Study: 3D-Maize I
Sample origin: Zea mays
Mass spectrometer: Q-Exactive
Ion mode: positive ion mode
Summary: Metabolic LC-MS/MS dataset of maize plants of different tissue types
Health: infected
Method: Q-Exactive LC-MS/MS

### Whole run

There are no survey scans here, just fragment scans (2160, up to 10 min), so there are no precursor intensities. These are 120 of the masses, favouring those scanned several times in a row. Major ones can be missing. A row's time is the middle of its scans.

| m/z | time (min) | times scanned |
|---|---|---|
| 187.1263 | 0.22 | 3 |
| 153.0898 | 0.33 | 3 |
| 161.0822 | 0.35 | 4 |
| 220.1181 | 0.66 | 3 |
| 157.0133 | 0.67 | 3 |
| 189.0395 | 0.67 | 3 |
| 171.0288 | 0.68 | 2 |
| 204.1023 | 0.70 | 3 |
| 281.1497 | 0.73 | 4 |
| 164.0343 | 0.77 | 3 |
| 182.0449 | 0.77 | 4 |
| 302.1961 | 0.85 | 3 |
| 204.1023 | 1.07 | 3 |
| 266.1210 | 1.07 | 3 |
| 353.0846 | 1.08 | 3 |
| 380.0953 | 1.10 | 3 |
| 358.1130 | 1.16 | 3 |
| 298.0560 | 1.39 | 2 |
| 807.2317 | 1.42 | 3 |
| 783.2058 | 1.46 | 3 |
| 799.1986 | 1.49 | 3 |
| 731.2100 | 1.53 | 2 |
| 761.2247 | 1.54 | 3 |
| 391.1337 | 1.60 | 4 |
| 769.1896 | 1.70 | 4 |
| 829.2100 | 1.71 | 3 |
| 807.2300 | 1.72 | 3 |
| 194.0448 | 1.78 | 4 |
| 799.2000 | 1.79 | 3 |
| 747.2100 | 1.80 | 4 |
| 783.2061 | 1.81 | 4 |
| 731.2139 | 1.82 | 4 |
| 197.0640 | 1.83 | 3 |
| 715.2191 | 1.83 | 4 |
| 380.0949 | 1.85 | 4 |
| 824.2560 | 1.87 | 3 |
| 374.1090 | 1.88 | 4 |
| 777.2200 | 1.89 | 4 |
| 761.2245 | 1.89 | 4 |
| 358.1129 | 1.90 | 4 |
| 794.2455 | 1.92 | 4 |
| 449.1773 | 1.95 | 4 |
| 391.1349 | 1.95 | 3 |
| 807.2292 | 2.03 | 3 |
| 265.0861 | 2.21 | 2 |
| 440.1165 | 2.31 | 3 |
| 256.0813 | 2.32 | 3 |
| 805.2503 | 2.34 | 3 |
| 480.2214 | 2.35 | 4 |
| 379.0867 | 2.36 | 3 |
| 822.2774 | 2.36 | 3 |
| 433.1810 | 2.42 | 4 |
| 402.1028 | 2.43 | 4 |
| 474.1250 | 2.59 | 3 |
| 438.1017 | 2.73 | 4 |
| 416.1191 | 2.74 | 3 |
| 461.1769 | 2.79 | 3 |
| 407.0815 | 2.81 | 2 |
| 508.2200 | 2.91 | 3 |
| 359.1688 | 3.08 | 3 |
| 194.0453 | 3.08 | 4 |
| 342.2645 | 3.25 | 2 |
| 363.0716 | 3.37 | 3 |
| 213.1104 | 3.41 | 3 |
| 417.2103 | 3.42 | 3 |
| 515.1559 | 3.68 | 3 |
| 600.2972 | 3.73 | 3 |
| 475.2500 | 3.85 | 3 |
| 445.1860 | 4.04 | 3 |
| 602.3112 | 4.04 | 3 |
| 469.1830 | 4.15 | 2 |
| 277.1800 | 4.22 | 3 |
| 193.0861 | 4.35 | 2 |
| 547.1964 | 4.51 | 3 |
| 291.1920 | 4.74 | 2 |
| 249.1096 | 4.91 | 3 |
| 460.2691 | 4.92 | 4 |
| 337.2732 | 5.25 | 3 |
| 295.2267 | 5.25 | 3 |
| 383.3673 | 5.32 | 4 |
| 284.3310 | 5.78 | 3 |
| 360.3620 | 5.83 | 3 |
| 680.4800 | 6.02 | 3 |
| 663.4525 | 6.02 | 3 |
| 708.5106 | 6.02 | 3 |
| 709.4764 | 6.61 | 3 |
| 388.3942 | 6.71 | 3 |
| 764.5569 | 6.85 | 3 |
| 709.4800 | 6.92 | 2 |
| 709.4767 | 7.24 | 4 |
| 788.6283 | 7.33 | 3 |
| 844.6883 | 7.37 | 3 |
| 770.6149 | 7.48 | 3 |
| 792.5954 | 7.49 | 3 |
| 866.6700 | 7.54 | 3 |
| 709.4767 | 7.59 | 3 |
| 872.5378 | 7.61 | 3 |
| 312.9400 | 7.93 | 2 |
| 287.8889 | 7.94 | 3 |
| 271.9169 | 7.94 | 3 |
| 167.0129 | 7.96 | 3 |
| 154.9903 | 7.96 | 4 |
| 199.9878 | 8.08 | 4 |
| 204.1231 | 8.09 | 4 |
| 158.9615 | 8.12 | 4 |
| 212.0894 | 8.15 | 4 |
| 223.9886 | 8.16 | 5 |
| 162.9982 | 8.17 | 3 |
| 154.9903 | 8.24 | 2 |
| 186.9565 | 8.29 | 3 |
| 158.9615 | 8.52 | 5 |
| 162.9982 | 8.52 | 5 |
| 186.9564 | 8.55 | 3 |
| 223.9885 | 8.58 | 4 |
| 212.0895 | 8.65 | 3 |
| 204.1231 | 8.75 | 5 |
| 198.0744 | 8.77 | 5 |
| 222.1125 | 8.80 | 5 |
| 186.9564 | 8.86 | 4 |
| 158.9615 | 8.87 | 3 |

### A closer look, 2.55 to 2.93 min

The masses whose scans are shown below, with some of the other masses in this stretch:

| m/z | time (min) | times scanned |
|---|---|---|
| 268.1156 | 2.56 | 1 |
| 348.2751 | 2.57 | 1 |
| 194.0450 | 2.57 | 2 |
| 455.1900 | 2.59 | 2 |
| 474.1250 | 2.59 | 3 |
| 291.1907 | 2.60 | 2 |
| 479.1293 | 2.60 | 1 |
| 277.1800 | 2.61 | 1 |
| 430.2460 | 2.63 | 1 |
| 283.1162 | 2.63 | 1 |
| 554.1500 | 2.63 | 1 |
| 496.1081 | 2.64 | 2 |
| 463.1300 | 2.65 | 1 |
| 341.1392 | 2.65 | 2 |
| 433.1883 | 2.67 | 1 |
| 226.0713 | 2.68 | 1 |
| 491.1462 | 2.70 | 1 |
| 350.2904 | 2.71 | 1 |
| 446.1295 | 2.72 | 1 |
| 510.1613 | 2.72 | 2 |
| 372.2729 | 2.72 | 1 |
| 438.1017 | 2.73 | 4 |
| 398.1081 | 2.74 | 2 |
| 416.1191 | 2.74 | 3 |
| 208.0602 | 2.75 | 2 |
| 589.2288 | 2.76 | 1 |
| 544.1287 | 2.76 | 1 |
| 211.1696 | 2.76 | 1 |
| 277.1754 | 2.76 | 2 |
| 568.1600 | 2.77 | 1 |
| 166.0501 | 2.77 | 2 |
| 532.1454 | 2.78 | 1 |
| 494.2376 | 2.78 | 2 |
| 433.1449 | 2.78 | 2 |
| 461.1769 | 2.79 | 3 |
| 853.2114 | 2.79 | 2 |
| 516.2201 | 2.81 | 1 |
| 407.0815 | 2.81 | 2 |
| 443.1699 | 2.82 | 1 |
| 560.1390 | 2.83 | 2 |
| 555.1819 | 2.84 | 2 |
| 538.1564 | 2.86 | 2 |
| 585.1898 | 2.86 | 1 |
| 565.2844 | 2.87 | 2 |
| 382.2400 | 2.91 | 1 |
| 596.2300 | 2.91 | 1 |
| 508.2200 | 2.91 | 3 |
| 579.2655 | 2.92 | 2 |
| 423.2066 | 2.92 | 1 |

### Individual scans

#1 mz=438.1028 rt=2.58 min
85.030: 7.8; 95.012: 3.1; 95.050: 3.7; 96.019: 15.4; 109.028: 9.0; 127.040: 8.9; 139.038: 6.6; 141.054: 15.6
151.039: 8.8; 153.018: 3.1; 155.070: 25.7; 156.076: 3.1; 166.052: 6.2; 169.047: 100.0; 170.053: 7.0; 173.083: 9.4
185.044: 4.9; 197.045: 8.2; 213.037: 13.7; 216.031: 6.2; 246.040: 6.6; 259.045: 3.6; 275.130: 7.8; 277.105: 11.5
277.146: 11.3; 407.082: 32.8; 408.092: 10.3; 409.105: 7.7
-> Ion C17H21NNaO11+, likely [M+Na]+ of C17H21NO11; structure open. Another ion of the same compound would help confirm this. Confidence 0.79.
Fragment ions:
  109.028: C6H5O2+
  127.040: C6H7O3+
  151.039: C8H7O3+
  155.070: C8H11O3+
  169.047: C6H10NaO4+
  185.044: C6H10NaO5+
  197.045: C9H9O5+
  213.037: C7H10NaO6+
  216.031: C11H6NO4+
  246.040: C12H8NO5+
  277.105: C13H18NaO5+
  407.082: C16H18NNaO10+•
  408.092: C16H19NNaO10+ (CH2O lost)

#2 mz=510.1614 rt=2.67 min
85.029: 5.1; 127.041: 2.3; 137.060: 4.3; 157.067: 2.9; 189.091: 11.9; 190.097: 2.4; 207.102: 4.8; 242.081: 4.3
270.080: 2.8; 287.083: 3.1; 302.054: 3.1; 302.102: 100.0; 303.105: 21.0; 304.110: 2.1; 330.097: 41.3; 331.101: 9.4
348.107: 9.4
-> Ion formula probably C23H28NO12+. Confidence 0.71.
Fragment ions:
  85.029: C4H5O2+
  137.060: C8H9O2+
  189.091: C12H13O2+
  207.102: C12H15O3+
  242.081: C14H12NO3+
  302.102: C16H16NO5+
  330.097: C17H16NO6+

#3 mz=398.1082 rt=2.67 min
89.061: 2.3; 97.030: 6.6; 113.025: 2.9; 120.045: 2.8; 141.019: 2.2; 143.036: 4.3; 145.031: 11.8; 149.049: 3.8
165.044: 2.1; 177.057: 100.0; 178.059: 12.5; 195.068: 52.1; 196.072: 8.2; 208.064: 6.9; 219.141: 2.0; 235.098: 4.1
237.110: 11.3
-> Ion formula probably C17H20NO10+. Another ion of the same compound would help confirm this. Confidence 0.90.
Fragment ions:
  177.057: C13H7N+•
  195.068: C13H9NO+•
  235.098: C13H15O4+

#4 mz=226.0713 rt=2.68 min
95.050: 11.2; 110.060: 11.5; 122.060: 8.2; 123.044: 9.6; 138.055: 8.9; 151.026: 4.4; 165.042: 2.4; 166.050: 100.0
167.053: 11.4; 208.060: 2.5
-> [M+H]+ of C10H11NO5; best candidate, uncertain: HDMBOA, COc1ccc2c(c1)OC(O)C(=O)N2OC. Confidence 0.66.
Fragment ions:
  95.050: C6H7O+
  110.060: C6H8NO+
  122.060: C7H8NO+
  123.044: C7H7O2+
  138.055: C7H8NO2+ (C3H4O3 lost)
  166.050: C8H8NO3+ (C2H4O2 lost)
Chance of each structure for C10H11NO5 [M+H]+:
  HDMBOA, COc1ccc2c(c1)OC(O)C(=O)N2OC (0.66)
  4-hydroxy-2,7-dimethoxy-1,4-benzoxazin-3-one, COc1ccc2c(c1)OC(OC)C(=O)N2O (0.04)
  COC(=O)C(=O)Nc1cc(OC)ccc1O (in silico) (0.03)
  something else (0.27)

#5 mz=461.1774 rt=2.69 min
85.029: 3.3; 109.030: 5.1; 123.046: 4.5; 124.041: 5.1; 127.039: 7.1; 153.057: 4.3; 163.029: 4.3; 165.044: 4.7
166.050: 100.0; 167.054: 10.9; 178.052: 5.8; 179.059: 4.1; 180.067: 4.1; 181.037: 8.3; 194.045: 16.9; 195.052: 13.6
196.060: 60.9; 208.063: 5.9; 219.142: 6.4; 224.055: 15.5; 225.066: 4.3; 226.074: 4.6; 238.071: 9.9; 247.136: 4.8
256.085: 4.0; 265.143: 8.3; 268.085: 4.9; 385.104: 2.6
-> Ion C19H29N2O11+, likely [M+NH4]+ of C19H25NO11; structure open. A better scan would help confirm this. Confidence 0.72.
Fragment ions:
  127.039: C6H7O3+
  166.050: C8H8NO3+
  180.067: C9H10NO3+
  194.045: C9H8NO4+
  195.052: C9H9NO4+•
  196.060: C9H10NO4+
  224.055: C10H10NO5+
  225.066: C13H9N2O2+
  238.071: C11H12NO5+
  265.143: C15H21O4+

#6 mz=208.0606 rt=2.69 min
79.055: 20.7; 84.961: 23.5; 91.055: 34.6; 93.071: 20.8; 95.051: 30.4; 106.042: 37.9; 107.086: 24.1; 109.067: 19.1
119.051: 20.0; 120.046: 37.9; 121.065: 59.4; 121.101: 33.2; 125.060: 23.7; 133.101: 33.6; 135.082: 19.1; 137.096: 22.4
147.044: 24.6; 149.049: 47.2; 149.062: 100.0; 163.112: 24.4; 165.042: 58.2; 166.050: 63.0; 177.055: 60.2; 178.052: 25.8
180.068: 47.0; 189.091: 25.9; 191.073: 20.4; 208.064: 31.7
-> Ion formula probably C10H10NO4+. Another ion of the same compound would help confirm this. Some main peaks are unassigned, so the spectrum may be mixed.

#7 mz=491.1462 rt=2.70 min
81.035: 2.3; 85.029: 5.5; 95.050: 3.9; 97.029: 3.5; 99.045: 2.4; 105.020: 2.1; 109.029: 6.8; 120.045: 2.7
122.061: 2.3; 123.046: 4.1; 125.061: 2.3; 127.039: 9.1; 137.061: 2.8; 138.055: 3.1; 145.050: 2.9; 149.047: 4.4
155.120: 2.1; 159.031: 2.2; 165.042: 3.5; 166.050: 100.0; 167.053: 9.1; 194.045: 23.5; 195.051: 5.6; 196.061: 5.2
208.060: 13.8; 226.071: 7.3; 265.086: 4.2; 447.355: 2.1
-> Ion C19H27N2O13+, likely [M+NH4]+ of C19H23NO13; structure open. Confidence 0.90.
Fragment ions:
  85.029: C4H5O2+
  109.029: C6H5O2+
  127.039: C6H7O3+
  166.050: C8H8NO3+
  194.045: C9H8NO4+
  196.061: C9H10NO4+
  208.060: C10H10NO4+
  226.071: C10H12NO5+
  265.086: C17H13O3+
Chance of each structure for C19H23NO13 [M+NH4]+:
  COc1ccc2c(c1)OC(OC1OC(COC(=O)CC(=O)O)C(O)C(O)C1O)C(=O)N2OC (in silico) (0.15)
  something else (0.85)

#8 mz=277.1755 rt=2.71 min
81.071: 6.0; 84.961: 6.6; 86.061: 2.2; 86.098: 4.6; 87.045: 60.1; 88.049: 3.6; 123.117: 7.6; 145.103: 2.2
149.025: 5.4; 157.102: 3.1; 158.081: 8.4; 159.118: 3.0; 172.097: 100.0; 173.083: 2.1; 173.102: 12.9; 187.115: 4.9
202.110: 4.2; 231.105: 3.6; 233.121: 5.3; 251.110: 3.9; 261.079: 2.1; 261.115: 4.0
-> Ion formula probably C12H25N2O5+. Confidence 0.90.
Fragment ions:
  87.045: C4H7O2+
  123.117: C9H15+
  158.081: C7H12NO3+
  172.097: C8H14NO3+

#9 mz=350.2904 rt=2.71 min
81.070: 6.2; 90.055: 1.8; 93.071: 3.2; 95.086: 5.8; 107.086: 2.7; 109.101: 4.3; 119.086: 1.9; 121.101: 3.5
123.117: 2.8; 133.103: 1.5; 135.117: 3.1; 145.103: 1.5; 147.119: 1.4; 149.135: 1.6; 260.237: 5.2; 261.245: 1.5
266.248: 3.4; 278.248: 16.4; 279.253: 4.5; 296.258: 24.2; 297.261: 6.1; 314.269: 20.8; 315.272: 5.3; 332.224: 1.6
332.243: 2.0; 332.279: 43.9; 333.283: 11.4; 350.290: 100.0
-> Ion C18H40NO5+, likely [M+H]+ of C18H39NO5; structure open. Confidence 0.96.
Fragment ions:
  81.070: C6H9+
  90.055: C3H8NO2+
  93.071: C7H9+
  95.086: C7H11+
  107.086: C8H11+
  109.101: C8H13+
  119.086: C9H11+
  121.101: C9H13+
  123.117: C9H15+
  135.117: C10H15+
  260.237: C18H30N+
  266.248: C17H32NO+
  278.248: C18H32NO+
  296.258: C18H34NO2+ (3 H2O lost)
  314.269: C18H36NO3+ (2 H2O lost)
  332.279: C18H38NO4+ (H2O lost)
  350.290: precursor

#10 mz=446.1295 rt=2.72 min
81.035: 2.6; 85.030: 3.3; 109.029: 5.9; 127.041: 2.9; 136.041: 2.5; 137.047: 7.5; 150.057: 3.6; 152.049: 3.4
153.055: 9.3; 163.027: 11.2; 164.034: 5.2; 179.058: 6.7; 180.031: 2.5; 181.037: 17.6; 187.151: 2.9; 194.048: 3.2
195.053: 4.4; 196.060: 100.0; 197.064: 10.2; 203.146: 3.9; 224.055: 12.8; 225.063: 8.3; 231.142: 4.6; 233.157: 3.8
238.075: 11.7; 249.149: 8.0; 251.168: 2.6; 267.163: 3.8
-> Ion C18H24NO12+, likely [M+H]+ of C18H23NO12; structure open. Confidence 0.90.
Fragment ions:
  109.029: C6H5O2+
  153.055: C8H9O3+
  163.027: C8H5NO3+•
  164.034: C8H6NO3+
  181.037: C8H7NO4+•
  196.060: C9H10NO4+
  224.055: C10H10NO5+
  249.149: C15H21O3+

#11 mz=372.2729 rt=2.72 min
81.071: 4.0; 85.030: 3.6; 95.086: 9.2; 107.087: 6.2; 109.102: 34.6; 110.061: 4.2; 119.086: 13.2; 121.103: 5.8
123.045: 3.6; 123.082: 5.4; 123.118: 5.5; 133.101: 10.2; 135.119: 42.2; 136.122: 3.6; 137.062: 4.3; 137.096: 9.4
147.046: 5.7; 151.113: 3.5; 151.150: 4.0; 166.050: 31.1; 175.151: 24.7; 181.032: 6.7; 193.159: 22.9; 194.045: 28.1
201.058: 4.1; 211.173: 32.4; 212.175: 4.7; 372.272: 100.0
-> Comes out with scan 9, and together they fit one molecule, C18H39NO5, as [M+H]+ there and [M+Na]+ here. That would make the ion C18H39NNaO5+.

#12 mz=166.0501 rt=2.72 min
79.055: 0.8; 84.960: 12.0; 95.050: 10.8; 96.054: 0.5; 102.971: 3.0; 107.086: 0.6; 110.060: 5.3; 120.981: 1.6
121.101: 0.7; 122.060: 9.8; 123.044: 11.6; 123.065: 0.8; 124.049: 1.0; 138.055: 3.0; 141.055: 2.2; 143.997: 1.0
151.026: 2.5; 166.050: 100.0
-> The ion is C8H8NO3+. Confidence 1.00. Likely class: Benzoxazoles. May be an in-source fragment.
Fragment ions:
  79.055: C6H7+ (C2HNO3 lost)
  95.050: C6H7O+ (C2HNO2 lost)
  110.060: C6H8NO+ (C2O2 lost)
  122.060: C7H8NO+ (CO2 lost)
  123.044: C7H7O2+ (HNCO lost)
  138.055: C7H8NO2+ (CO lost)
  151.026: C7H5NO3+•
  166.050: precursor

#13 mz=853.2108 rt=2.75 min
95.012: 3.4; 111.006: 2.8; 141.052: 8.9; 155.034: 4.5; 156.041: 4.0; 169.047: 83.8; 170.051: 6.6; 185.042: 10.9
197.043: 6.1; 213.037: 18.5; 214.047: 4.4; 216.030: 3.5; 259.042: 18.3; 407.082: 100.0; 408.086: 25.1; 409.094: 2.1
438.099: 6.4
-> Comes out with scan 1, and the two masses fit one molecule, C17H21NO11, as [M+Na]+ there and [2M+Na]+ here. That would make the ion C34H42N2NaO22+.
Fragment ions:
  155.034: C7H7O4+
  185.042: C6H10NaO5+
  197.043: C7H10NaO5+
  214.047: C10H9NNaO3+

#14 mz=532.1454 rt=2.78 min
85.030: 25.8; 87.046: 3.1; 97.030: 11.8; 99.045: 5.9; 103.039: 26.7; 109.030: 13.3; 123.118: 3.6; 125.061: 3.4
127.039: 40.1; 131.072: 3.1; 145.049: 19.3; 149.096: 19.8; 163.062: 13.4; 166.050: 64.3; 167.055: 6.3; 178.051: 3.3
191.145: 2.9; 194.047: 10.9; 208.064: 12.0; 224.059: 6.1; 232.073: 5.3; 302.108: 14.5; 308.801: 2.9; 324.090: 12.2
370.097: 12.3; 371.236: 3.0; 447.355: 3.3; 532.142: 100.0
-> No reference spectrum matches. Formula: undetermined. Low-mass fragments fit 123.118 C9H15+, 103.039 C4H7O3+, 99.045 C5H7O2+.

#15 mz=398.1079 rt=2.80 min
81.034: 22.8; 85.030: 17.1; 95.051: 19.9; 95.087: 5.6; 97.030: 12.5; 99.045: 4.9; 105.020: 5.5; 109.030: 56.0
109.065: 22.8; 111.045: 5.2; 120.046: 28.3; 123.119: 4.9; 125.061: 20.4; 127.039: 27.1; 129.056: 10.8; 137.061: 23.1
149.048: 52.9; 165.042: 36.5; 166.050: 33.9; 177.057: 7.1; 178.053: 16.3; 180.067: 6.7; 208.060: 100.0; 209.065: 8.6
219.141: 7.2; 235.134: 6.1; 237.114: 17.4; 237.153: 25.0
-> The ion is C17H20NO10+. Another ion of the same compound would help confirm this. Confidence 0.91.
Fragment ions:
  81.034: C5H5O+
  95.087: C7H11+
  97.030: C5H5O2+
  99.045: C5H7O2+
  105.020: C3H5O4+
  109.065: C7H9O+
  111.045: C6H7O2+
  127.039: C6H7O3+
  129.056: C6H9O3+
  149.048: C8H7NO2+•
  165.042: C8H7NO3+•
  166.050: C8H8NO3+
  180.067: C9H10NO3+
  208.060: C10H10NO4+
  235.134: C14H19O3+
  237.114: C13H17O4+

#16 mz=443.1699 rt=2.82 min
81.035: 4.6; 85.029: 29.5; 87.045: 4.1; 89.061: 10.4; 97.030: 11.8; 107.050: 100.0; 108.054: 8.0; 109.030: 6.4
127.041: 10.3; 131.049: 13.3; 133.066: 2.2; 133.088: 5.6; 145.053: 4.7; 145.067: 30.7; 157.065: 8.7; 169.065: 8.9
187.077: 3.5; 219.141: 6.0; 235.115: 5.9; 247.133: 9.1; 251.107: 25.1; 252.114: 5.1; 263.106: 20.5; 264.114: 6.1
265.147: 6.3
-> The ion is C24H27O8+. Confidence 0.93.
Fragment ions:
  85.029: C4H5O2+
  87.045: C4H7O2+
  107.050: C7H7O+
  131.049: C9H7O+
  157.065: C11H9O+
  169.065: C12H9O+
  247.133: C15H19O3+
  251.107: C17H15O2+
  263.106: C18H15O2+
Chance of each structure for C24H28O9 [M+H-H2O]+:
  OCC=Cc1ccc2c(c1)C(CO)C(c1ccc(OC3OC(CO)C(O)C(O)C3O)cc1)O2 (in silico) (0.13)
  something else (0.87)

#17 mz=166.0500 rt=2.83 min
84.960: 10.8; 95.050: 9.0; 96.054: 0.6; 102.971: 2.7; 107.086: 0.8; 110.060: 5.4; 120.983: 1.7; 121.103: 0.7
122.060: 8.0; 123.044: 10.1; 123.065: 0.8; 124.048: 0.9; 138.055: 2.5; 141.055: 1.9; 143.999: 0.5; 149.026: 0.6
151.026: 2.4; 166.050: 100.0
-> The ion is C8H8NO3+. May be an in-source fragment. Confidence 1.00.
Fragment ions:
  95.050: C6H7O+ (C2HNO2 lost)
  110.060: C6H8NO+ (C2O2 lost)
  122.060: C7H8NO+ (CO2 lost)
  123.044: C7H7O2+ (HNCO lost)
  138.055: C7H8NO2+ (CO lost)
  151.026: C7H5NO3+•
  166.050: precursor

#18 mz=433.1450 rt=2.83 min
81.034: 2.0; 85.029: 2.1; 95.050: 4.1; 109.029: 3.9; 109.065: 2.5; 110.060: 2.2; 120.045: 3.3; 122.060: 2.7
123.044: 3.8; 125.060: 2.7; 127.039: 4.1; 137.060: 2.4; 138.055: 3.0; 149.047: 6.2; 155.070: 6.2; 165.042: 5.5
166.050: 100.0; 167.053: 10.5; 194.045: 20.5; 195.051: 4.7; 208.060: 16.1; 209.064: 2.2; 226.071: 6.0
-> This mass peaks at the same time as that of scan 1, and together they fit one molecule, C17H21NO11, as [M+Na]+ there and [M+NH4]+ here. That would make the ion C17H25N2O11+.
Fragment ions:
  95.050: C6H7O+
  127.039: C6H7O3+
  155.070: C8H11O3+
  166.050: C8H8NO3+
  194.045: C9H8NO4+
  208.060: C10H10NO4+
  226.071: C10H12NO5+

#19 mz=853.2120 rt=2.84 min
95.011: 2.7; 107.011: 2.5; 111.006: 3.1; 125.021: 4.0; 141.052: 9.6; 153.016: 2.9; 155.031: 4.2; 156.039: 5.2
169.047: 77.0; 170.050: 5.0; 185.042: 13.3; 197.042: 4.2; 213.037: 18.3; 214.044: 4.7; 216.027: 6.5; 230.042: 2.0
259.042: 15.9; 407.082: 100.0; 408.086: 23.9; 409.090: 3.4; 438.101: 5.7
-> This mass peaks at the same time as that of scan 1, and the two masses fit one molecule, C17H21NO11, as [M+Na]+ there and [2M+Na]+ here. The ion is then C34H42N2NaO22+.
Fragment ions:
  125.021: C4H6NaO3+
  141.052: C5H10NaO3+
  216.027: C9H7NNaO4+

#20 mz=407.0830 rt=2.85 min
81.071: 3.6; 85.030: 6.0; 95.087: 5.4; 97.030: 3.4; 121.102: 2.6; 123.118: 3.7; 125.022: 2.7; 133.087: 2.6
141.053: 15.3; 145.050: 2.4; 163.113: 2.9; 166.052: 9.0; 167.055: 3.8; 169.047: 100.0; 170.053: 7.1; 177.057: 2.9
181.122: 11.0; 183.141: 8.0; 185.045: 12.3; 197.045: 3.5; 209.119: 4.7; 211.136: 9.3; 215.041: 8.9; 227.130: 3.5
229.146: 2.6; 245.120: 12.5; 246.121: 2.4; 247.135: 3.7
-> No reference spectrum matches. Formula: undetermined. Low-mass fragments fit 95.087 C7H11+, 85.030 C4H5O2+.

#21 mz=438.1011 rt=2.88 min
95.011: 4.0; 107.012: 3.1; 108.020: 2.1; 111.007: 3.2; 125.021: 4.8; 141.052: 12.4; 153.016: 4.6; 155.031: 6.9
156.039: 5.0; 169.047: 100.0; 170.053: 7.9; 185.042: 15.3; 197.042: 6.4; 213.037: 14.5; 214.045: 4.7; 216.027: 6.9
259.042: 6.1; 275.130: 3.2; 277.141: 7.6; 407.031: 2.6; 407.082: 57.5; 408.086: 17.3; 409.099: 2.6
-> Ion C17H21NNaO11+, likely [M+Na]+ of C17H21NO11; structure open. Another ion of the same compound would help confirm this. Confidence 0.85.
Fragment ions:
  125.021: C4H6NaO3+
  141.052: C5H10NaO3+
  153.016: C5H6NaO4+
  155.031: C5H8NaO4+
  169.047: C6H10NaO4+
  185.042: C6H10NaO5+
  197.042: C7H10NaO5+
  213.037: C7H10NaO6+
  216.027: C9H7NNaO4+
  259.042: C8H12NaO8+
  407.082: C16H18NNaO10+•

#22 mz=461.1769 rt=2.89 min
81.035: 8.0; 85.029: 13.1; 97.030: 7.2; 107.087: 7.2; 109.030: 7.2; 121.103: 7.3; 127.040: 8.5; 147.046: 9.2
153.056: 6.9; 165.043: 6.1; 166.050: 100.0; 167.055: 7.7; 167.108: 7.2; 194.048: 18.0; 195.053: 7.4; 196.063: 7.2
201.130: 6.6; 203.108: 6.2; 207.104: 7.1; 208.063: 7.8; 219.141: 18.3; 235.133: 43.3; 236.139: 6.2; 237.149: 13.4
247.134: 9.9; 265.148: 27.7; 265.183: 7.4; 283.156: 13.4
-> Ion C19H29N2O11+, likely [M+NH4]+ of C19H25NO11; structure open. A better scan would help confirm this. Confidence 0.72.
Fragment ions:
  81.035: C5H5O+
  85.029: C4H5O2+
  127.040: C6H7O3+
  153.056: C8H9O3+
  166.050: C8H8NO3+
  203.108: C13H15O2+
  235.133: C14H19O3+
  237.149: C14H21O3+
  247.134: C15H19O3+
  265.148: C18H19NO+•
  283.156: C15H23O5+

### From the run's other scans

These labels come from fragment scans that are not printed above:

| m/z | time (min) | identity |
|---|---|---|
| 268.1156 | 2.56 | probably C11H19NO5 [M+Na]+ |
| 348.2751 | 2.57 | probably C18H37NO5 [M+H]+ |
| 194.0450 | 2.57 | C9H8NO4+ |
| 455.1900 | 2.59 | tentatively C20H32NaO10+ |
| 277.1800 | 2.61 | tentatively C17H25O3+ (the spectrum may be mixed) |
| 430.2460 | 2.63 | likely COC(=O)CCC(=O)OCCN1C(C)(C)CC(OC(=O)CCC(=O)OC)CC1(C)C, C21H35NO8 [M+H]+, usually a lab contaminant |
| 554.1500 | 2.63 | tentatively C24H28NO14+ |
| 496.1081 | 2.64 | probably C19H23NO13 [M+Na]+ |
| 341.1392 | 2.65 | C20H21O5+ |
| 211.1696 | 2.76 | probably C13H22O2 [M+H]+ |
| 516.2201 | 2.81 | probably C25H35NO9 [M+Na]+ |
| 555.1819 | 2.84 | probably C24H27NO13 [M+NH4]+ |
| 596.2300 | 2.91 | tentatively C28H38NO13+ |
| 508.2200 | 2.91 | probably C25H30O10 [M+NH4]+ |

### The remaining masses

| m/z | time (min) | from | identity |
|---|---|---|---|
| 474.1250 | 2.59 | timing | probably [M+H]+ of the molecule that gives 496.1081 (C19H23NO13) |
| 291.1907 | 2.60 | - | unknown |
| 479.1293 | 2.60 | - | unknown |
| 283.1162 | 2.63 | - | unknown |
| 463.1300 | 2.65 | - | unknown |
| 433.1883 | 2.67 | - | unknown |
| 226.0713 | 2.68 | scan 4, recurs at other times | tentatively HDMBOA, C10H11NO5 [M+H]+ (perhaps background, or a peak's tail) |
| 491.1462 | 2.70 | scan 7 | probably C19H23NO13 [M+NH4]+ |
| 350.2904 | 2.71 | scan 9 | probably C18H39NO5 [M+H]+ |
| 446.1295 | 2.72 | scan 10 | probably C18H23NO12 [M+H]+ |
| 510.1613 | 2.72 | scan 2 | tentatively C23H28NO12+ |
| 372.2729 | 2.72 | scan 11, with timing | probably [M+Na]+ of the molecule that gives 350.2904 (C18H39NO5) |
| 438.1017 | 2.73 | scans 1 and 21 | probably C17H21NO11 [M+Na]+ |
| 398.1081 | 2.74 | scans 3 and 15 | tentatively C17H20NO10+ |
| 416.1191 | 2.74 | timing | probably [M+H]+ of the molecule that gives 438.1017 (C17H21NO11) |
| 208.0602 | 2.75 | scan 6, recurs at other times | tentatively C10H10NO4+ (the spectrum may be mixed) (perhaps background, or a peak's tail) |
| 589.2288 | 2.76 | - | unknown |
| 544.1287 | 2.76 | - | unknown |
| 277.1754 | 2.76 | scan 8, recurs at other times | tentatively C12H25N2O5+ (perhaps background, or a peak's tail) |
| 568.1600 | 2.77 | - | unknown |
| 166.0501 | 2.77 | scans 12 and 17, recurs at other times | C8H8NO3+ (perhaps background, or a peak's tail) |
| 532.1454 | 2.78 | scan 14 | unknown |
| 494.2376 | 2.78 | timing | probably [M+H]+ of the molecule that gives 516.2201 (C25H35NO9) |
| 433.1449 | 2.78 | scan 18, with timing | probably [M+NH4]+ of the molecule that gives 438.1017 (C17H21NO11) |
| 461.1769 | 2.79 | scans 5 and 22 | probably C19H25NO11 [M+NH4]+ |
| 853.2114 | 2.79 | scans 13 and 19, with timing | probably [2M+Na]+ of the molecule that gives 438.1017 (C17H21NO11) |
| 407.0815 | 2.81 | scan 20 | unknown |
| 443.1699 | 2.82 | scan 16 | C24H27O8+ |
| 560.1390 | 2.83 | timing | probably [M+Na]+ of the molecule that gives 555.1819 (C24H27NO13) |
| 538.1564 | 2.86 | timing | probably [M+H]+ of the molecule that gives 555.1819 (C24H27NO13) |
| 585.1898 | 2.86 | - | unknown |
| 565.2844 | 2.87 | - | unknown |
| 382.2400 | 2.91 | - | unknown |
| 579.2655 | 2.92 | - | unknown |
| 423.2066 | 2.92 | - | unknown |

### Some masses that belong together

- At 2.64 min, 2 masses probably come from one molecule, C19H23NO13: 496.1081 [M+Na]+ and 474.1250 [M+H]+.
- At 2.71 min, 2 masses probably come from one molecule, C18H39NO5: 350.2904 [M+H]+ and 372.2729 [M+Na]+.
- At 2.73 min, 4 masses probably come from one molecule, C17H21NO11: 438.1017 [M+Na]+, 416.1191 [M+H]+, 433.1449 [M+NH4]+ and 853.2114 [2M+Na]+.
- At 2.81 min, 2 masses probably come from one molecule, C25H35NO9: 516.2201 [M+Na]+ and 494.2376 [M+H]+.
- At 2.84 min, 3 masses probably come from one molecule, C24H27NO13: 555.1819 [M+NH4]+, 538.1564 [M+H]+ and 560.1390 [M+Na]+.